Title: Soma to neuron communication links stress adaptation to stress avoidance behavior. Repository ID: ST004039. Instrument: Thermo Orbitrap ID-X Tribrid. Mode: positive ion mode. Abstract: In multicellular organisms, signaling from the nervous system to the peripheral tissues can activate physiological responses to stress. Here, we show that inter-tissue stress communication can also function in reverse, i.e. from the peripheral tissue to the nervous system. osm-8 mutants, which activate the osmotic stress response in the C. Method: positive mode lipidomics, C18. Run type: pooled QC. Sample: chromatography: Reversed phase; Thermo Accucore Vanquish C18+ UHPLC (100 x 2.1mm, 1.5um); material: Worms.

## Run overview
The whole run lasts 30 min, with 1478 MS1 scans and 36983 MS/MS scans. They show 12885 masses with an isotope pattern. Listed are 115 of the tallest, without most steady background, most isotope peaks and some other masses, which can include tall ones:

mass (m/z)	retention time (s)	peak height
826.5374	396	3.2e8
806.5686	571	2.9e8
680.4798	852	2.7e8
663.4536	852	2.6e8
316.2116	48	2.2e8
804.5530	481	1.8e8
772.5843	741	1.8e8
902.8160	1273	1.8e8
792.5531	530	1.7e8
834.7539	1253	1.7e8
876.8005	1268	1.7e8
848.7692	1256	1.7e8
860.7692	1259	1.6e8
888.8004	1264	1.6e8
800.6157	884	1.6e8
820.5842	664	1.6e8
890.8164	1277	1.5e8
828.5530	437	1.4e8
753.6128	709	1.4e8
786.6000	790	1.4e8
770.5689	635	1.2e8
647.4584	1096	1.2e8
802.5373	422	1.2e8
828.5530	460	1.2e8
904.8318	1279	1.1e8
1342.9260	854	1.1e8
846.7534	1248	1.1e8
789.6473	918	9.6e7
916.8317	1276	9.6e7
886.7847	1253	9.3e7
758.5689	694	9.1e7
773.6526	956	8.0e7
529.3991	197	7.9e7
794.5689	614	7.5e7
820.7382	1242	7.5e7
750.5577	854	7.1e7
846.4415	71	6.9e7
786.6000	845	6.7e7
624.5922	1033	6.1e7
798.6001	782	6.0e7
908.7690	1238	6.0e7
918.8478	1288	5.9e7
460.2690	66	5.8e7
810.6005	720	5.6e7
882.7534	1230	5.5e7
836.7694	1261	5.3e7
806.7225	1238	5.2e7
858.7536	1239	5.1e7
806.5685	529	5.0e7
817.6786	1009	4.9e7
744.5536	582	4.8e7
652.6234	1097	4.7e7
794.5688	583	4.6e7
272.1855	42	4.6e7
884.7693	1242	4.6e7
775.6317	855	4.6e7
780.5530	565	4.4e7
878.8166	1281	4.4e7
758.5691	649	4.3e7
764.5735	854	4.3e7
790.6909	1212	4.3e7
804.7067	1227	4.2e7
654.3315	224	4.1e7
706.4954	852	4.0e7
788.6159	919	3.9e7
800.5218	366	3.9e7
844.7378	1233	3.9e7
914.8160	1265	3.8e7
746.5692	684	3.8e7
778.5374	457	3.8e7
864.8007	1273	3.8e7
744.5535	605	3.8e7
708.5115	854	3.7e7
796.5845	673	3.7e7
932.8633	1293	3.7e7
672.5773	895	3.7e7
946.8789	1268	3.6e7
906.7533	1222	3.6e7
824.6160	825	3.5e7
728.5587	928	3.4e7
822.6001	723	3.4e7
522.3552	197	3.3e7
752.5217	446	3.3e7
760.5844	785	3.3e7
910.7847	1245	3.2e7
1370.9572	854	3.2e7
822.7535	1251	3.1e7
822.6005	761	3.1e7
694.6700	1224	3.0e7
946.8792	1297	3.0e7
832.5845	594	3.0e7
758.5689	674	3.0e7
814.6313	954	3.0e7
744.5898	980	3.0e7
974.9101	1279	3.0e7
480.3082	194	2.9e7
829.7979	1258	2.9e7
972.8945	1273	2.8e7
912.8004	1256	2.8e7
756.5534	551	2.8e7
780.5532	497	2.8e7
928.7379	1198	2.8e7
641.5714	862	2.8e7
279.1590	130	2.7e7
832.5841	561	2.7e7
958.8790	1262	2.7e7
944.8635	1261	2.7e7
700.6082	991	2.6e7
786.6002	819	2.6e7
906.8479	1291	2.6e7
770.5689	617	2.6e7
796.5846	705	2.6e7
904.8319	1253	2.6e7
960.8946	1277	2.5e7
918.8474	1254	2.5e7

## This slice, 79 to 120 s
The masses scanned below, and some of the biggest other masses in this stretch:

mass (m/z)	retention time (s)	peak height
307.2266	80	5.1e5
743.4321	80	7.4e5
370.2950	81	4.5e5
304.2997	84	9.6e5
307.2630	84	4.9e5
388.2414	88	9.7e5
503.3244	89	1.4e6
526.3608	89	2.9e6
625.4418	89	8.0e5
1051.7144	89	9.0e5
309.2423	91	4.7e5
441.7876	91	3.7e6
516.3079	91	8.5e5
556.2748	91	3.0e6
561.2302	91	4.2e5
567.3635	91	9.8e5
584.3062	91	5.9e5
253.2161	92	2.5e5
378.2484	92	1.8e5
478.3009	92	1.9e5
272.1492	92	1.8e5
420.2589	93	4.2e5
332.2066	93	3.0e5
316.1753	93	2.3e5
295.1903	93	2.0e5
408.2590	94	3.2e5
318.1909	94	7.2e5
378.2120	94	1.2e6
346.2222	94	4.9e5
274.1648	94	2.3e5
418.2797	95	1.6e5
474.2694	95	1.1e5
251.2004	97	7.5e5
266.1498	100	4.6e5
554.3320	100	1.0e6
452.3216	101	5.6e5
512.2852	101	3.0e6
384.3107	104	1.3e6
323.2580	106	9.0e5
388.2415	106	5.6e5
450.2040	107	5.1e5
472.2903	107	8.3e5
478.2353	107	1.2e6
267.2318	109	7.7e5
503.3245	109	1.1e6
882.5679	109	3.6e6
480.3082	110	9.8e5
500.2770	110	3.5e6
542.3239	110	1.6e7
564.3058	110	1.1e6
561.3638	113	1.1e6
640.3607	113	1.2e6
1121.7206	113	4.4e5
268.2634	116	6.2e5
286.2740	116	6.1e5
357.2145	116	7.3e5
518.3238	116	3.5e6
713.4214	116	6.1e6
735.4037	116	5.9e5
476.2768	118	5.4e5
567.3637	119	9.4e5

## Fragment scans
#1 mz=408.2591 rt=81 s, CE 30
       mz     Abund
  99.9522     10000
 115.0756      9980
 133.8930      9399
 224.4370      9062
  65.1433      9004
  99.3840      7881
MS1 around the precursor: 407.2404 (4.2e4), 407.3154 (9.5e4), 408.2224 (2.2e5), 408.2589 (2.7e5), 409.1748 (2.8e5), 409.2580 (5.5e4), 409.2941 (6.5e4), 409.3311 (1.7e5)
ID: Best ion formula, uncertain: C19H38NO8+. A better scan would help confirm this. Some main peaks are unassigned, so the spectrum may be mixed. The spectrum may be mixed.

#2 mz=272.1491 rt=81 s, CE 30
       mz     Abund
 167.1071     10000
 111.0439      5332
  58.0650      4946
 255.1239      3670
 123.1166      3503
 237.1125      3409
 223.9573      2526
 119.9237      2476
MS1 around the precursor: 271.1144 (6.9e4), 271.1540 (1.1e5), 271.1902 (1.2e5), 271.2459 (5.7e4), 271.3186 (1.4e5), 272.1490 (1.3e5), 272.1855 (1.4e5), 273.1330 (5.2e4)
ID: Best ion formula, uncertain: C13H22NO5+. The spectrum may be mixed.
Peaks:
  111.0439 = C6H7O2+ (C7H15NO3 lost)
  123.1166 = C9H15+ (C4H7NO5 lost)
  167.1071 = C10H15O2+ (C3H7NO3 lost)
  237.1125 = C13H17O4+ (H2O + NH3 lost)

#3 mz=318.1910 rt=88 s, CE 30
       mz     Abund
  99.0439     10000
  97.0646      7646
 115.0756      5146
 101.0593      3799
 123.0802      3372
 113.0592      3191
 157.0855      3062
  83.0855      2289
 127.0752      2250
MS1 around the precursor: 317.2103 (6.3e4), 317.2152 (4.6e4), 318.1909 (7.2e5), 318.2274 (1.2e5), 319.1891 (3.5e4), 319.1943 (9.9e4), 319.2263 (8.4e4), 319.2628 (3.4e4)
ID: Best ion formula, uncertain: C15H28NO6+.
Peaks:
  83.0855 = C6H11+
  97.0646 = C6H9O+
  99.0439 = C5H7O2+
  101.0593 = C5H9O2+
  113.0592 = C6H9O2+
  115.0756 = C6H11O2+
  123.0802 = C8H11O+ (C7H17NO5 lost)
  127.0752 = C7H11O2+ (C8H17NO4 lost)
  157.0855 = C8H13O3+ (C7H15NO3 lost)

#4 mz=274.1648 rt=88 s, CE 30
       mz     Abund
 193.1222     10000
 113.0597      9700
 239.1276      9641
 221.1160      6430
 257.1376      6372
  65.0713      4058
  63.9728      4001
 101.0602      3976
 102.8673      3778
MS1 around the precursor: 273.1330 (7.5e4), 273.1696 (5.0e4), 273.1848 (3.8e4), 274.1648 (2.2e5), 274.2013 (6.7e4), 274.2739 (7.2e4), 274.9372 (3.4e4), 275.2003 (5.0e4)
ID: Likely formula C13H20O5 ([M+NH4]+, ion C13H24NO5+).
Peaks:
  101.0602 = C5H9O2+ (C8H15NO3 lost)
  113.0597 = C6H9O2+ (C7H15NO3 lost)
  193.1222 = C12H17O2+
  221.1160 = C13H17O3+ (2 H2O + NH3 lost)
  239.1276 = C13H19O4+ (H2O + NH3 lost)
  257.1376 = C13H21O5+ (NH3 lost)

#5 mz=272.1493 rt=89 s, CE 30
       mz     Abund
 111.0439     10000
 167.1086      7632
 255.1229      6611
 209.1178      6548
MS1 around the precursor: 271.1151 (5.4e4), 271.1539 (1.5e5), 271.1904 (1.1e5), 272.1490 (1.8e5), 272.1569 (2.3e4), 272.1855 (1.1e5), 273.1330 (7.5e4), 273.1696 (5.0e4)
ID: Best ion formula, uncertain: C13H22NO5+. The spectrum may be mixed.
Peaks:
  111.0439 = C6H7O2+ (C7H15NO3 lost)
  255.1229 = C13H19O5+ (NH3 lost)

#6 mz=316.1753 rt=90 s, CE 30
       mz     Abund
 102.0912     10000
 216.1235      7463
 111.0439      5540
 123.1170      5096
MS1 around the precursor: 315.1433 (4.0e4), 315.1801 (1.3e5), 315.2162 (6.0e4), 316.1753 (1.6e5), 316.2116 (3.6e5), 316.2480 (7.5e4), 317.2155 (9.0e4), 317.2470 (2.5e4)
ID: Best ion formula, uncertain: C15H26NO6+. The spectrum may be mixed.
Peaks:
  102.0912 = C5H12NO+
  111.0439 = C6H7O2+
  123.1170 = C9H15+ (C6H11NO6 lost)
  216.1235 = C10H18NO4+ (C5H8O2 lost)

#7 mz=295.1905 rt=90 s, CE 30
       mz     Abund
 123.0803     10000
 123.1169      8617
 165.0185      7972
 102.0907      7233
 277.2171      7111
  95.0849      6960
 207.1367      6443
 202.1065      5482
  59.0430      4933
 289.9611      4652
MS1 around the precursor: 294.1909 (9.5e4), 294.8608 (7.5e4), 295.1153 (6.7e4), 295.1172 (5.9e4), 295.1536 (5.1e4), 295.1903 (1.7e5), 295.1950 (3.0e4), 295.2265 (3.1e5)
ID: Best ion formula, uncertain: C17H27O4+. A better scan would help confirm this. The spectrum may be mixed.

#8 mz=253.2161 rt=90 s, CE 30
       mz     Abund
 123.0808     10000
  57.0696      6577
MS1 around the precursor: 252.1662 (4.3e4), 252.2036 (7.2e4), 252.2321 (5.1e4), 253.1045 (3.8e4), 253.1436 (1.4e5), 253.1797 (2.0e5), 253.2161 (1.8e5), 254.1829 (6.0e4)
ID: Best ion formula, uncertain: C16H29O2+. A better scan would help confirm this. The spectrum may be mixed.
Peaks:
  57.0696 = C4H9+ (C12H20O2 lost)
  123.0808 = C8H11O+ (C8H18O lost)
Possible structures for C16H28O2 [M+H]+ (probability):
  CC(=O)OCC(C)CCC1C2CCC(C2)C1(C)C 0.07
  Plakilactone A, CCCCC(CC)CC1(CC)C=C(CC)C(=O)O1 0.05
  CC(=O)OCCC(C)CC1C2CCC(C2)C1(C)C 0.03
  not listed 0.85

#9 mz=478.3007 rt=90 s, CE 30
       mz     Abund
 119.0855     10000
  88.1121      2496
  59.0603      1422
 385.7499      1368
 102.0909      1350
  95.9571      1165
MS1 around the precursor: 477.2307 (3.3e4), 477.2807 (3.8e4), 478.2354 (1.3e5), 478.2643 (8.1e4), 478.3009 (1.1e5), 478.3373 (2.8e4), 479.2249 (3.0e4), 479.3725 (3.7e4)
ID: By mass alone: 119.0855 C9H11+, 102.0909 C5H12NO+, 88.1121 C5H14N+, 59.0603 C2H7N2+. No confident formula. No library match. The spectrum may be mixed.

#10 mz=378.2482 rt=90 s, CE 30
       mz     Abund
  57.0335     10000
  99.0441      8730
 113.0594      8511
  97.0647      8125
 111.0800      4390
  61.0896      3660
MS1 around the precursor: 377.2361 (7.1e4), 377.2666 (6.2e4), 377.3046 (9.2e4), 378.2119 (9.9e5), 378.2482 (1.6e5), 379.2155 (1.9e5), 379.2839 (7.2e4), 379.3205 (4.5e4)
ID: Composition C18H36NO7+; not identified further.
Peaks:
  57.0335 = C3H5O+
  97.0647 = C6H9O+
  99.0441 = C5H7O2+
  111.0800 = C7H11O+
  113.0594 = C6H9O2+

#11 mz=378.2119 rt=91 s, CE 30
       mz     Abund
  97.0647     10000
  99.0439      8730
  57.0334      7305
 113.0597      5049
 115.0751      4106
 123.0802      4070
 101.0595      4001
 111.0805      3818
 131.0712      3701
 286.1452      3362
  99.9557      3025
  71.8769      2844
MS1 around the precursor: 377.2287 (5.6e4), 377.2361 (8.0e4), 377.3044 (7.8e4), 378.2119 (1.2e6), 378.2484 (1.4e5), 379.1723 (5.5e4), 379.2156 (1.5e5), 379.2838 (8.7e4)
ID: Likely formula C17H28O8 ([M+NH4]+, ion C17H32NO8+).
Peaks:
  57.0334 = C3H5O+
  97.0647 = C6H9O+
  99.0439 = C5H7O2+
  101.0595 = C5H9O2+
  111.0805 = C7H11O+
  113.0597 = C6H9O2+
  115.0751 = C6H11O2+
  123.0802 = C8H11O+
Possible structures for C17H28O8 [M+NH4]+ (probability):
  C(OCC(COCC1CO1)(COCC1CO1)COCC1CO1)C1CO1 0.29
  CCC(=O)OCC(COC(=O)CC)(COC(=O)CC)COC(=O)CC 0.05
  not listed 0.66

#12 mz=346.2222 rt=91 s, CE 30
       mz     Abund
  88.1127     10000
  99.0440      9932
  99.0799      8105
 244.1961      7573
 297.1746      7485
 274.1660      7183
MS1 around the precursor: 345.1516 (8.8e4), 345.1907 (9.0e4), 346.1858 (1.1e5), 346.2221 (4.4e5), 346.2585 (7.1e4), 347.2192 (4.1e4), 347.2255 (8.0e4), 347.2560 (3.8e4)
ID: Best ion formula, uncertain: C17H32NO6+.
Peaks:
  88.1127 = C5H14N+
  99.0440 = C5H7O2+
  99.0799 = C6H11O+

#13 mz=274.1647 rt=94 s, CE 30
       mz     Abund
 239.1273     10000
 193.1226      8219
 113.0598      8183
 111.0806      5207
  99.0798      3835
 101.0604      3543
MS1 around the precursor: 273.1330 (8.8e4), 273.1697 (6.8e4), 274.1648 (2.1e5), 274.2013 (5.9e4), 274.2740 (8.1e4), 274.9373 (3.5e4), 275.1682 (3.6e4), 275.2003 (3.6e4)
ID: Likely formula C13H20O5 ([M+NH4]+, ion C13H24NO5+).
Peaks:
  99.0798 = C6H11O+ (C7H13NO4 lost)
  101.0604 = C5H9O2+ (C8H15NO3 lost)
  111.0806 = C7H11O+ (C6H13NO4 lost)
  113.0598 = C6H9O2+ (C7H15NO3 lost)
  193.1226 = C12H17O2+
  239.1273 = C13H19O4+ (H2O + NH3 lost)

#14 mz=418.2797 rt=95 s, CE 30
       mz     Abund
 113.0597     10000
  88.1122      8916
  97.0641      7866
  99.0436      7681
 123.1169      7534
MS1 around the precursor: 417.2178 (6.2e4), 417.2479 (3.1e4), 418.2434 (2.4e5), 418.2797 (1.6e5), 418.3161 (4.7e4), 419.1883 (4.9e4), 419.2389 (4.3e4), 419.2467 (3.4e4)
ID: Composition C21H40NO7+; not identified further.
Peaks:
  88.1122 = C5H14N+
  97.0641 = C6H9O+
  99.0436 = C5H7O2+
  113.0597 = C6H9O2+
  123.1169 = C9H15+

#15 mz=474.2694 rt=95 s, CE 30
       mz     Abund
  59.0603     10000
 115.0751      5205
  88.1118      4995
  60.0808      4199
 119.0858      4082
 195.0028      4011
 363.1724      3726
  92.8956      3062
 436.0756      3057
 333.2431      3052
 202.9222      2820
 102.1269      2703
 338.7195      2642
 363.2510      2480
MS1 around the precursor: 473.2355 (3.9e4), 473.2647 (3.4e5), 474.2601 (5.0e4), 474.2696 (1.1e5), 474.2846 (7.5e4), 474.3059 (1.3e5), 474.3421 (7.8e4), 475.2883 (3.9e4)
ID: By mass alone: 115.0751 C6H11O2+, 88.1118 C5H14N+, 60.0808 C3H10N+, 59.0603 C2H7N2+. No confident formula. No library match. The spectrum may be mixed.

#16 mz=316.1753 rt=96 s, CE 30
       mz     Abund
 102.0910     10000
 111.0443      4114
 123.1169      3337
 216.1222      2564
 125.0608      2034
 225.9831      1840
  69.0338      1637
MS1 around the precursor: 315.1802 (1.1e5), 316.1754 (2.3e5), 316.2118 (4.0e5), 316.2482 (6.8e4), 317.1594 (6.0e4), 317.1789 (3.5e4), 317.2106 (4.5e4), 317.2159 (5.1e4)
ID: Best ion formula, uncertain: C15H26NO6+. The spectrum may be mixed.
Peaks:
  69.0338 = C4H5O+
  102.0910 = C5H12NO+
  111.0443 = C6H7O2+
  123.1169 = C9H15+ (C6H11NO6 lost)
  216.1222 = C10H18NO4+ (C5H8O2 lost)

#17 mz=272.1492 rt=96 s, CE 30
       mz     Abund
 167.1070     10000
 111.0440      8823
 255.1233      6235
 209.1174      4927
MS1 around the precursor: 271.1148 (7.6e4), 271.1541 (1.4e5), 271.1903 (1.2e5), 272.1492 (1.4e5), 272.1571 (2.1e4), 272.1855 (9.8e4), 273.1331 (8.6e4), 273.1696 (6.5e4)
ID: Best ion formula, uncertain: C13H22NO5+. The spectrum may be mixed.
Peaks:
  111.0440 = C6H7O2+ (C7H15NO3 lost)
  167.1070 = C10H15O2+ (C3H7NO3 lost)
  209.1174 = C12H17O3+ (CH5NO2 lost)

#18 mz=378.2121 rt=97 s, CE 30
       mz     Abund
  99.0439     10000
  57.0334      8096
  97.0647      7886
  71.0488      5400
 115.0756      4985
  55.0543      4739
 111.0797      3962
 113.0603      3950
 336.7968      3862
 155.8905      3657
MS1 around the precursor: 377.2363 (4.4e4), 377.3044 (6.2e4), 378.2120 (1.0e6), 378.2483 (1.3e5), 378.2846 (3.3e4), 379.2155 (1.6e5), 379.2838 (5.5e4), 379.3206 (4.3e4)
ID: Likely formula C17H28O8 ([M+NH4]+, ion C17H32NO8+).
Peaks:
  55.0543 = C4H7+
  57.0334 = C3H5O+
  71.0488 = C4H7O+
  97.0647 = C6H9O+
  99.0439 = C5H7O2+
  111.0797 = C7H11O+
  113.0603 = C6H9O2+
  115.0756 = C6H11O2+
Possible structures for C17H28O8 [M+NH4]+ (probability):
  C(OCC(COCC1CO1)(COCC1CO1)COCC1CO1)C1CO1 0.28
  CCC(=O)OCC(COC(=O)CC)(COC(=O)CC)COC(=O)CC 0.05
  not listed 0.67

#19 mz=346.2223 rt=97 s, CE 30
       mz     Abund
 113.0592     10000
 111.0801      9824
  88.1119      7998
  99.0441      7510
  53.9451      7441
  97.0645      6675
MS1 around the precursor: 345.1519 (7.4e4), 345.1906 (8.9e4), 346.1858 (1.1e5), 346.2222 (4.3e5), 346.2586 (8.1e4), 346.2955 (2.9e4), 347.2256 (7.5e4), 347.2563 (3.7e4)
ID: Best ion formula, uncertain: C17H32NO6+.
Peaks:
  88.1119 = C5H14N+
  97.0645 = C6H9O+
  99.0441 = C5H7O2+
  111.0801 = C7H11O+
  113.0592 = C6H9O2+

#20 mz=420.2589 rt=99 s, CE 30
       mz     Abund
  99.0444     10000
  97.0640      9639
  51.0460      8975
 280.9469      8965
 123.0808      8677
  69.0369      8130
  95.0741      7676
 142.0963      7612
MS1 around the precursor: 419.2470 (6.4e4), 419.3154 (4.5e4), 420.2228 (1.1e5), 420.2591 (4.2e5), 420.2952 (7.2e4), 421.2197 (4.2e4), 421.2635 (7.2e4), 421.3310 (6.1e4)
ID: Best ion formula, uncertain: C20H38NO8+. A better scan would help confirm this.

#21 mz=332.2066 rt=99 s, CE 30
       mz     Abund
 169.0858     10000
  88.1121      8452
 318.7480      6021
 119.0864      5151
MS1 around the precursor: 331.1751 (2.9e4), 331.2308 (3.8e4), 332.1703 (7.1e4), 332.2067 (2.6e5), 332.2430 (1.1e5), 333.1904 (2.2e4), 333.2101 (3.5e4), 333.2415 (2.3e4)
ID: Best ion formula, uncertain: C16H30NO6+. A better scan would help confirm this.
Peaks:
  88.1121 = C5H14N+
  169.0858 = C9H13O3+ (C7H17NO3 lost)

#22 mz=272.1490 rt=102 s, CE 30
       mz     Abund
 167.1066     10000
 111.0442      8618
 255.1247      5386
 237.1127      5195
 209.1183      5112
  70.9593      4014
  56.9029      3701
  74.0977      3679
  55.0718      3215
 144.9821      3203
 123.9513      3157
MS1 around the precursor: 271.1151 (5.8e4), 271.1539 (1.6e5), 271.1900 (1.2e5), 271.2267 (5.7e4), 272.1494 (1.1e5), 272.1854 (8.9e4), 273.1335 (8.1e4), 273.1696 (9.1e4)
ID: Best ion formula, uncertain: C13H22NO5+. A better scan would help confirm this. The spectrum may be mixed.

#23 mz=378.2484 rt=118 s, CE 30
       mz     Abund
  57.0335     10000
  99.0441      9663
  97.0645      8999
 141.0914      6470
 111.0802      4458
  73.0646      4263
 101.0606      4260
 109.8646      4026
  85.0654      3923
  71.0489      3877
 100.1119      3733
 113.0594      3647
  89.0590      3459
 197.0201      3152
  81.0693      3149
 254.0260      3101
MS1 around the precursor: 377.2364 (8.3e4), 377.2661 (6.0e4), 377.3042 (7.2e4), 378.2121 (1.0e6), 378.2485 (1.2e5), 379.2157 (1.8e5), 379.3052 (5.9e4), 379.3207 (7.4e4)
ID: Best ion formula, uncertain: C18H36NO7+. The spectrum may be mixed.
Peaks:
  57.0335 = C3H5O+
  71.0489 = C4H7O+
  73.0646 = C4H9O+
  81.0693 = C6H9+
  85.0654 = C5H9O+
  89.0590 = C4H9O2+
  97.0645 = C6H9O+
  99.0441 = C5H7O2+
  100.1119 = C6H14N+
  111.0802 = C7H11O+
  113.0594 = C6H9O2+
  141.0914 = C8H13O2+

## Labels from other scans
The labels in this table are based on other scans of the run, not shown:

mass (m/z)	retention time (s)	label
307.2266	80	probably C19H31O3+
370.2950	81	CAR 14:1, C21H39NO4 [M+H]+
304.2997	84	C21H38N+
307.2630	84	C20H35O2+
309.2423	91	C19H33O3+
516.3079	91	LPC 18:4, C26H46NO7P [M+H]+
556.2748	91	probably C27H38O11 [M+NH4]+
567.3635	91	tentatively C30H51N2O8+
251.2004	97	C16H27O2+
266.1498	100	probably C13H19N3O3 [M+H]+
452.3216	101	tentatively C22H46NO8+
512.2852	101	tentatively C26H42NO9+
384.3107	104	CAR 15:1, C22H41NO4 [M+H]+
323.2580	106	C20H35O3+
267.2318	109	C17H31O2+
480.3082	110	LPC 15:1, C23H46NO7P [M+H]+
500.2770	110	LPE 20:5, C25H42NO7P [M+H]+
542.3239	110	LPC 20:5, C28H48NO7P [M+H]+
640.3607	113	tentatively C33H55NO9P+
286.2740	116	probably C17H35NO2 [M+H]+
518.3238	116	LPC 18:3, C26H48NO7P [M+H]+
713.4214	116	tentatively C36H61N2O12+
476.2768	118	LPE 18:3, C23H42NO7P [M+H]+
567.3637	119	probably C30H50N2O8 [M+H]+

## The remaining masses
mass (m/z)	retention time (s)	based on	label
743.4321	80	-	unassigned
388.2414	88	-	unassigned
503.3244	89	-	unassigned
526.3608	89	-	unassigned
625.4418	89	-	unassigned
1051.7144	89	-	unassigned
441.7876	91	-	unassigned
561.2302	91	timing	probably [M+Na]+ of the molecule that gives 556.2748 (C27H38O11)
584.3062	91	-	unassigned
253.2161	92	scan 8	tentatively C16H29O2+ (the spectrum may be mixed)
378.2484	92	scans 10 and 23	C18H36NO7+
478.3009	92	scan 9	unassigned
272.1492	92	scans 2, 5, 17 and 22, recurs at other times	tentatively C13H22NO5+ (the spectrum may be mixed) (perhaps background, or a peak's tail)
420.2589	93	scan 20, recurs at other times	tentatively C20H38NO8+ (perhaps background, or a peak's tail)
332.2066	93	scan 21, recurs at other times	tentatively C16H30NO6+ (perhaps background, or a peak's tail)
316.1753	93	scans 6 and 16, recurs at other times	tentatively C15H26NO6+ (the spectrum may be mixed) (perhaps background, or a peak's tail)
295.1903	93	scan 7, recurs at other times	tentatively C17H27O4+ (the spectrum may be mixed) (perhaps background, or a peak's tail)
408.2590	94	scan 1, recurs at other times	tentatively C19H38NO8+ (the spectrum may be mixed) (perhaps background, or a peak's tail)
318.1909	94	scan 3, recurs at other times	tentatively C15H28NO6+ (perhaps background, or a peak's tail)
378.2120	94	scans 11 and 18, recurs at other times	probably C17H28O8 [M+NH4]+ (perhaps background, or a peak's tail)
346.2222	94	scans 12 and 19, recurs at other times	tentatively C17H32NO6+ (perhaps background, or a peak's tail)
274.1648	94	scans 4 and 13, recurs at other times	probably C13H20O5 [M+NH4]+ (perhaps background, or a peak's tail)
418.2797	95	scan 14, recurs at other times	C21H40NO7+ (perhaps background, or a peak's tail)
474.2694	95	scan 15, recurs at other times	unassigned (perhaps background, or a peak's tail)
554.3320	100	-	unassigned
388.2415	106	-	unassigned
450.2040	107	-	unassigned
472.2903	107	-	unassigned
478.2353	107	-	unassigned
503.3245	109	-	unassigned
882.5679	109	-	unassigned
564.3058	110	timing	probably [M+Na]+ of the molecule that gives 542.3239 (LPC 20:5)
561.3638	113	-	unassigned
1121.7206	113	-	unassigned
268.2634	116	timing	probably [M+H-H2O]+ of the molecule that gives 286.2740 (C17H35NO2)
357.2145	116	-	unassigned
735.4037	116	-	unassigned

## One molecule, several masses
- At 91 s, 2 masses probably come from one molecule, C27H38O11: 556.2748 [M+NH4]+ and 561.2302 [M+Na]+.
- At 110 s, 2 masses probably come from one molecule, LPC 20:5 (C28H48NO7P): 542.3239 [M+H]+ and 564.3058 [M+Na]+.
- At 116 s, 2 masses probably come from one molecule, C17H35NO2: 286.2740 [M+H]+ and 268.2634 [M+H-H2O]+.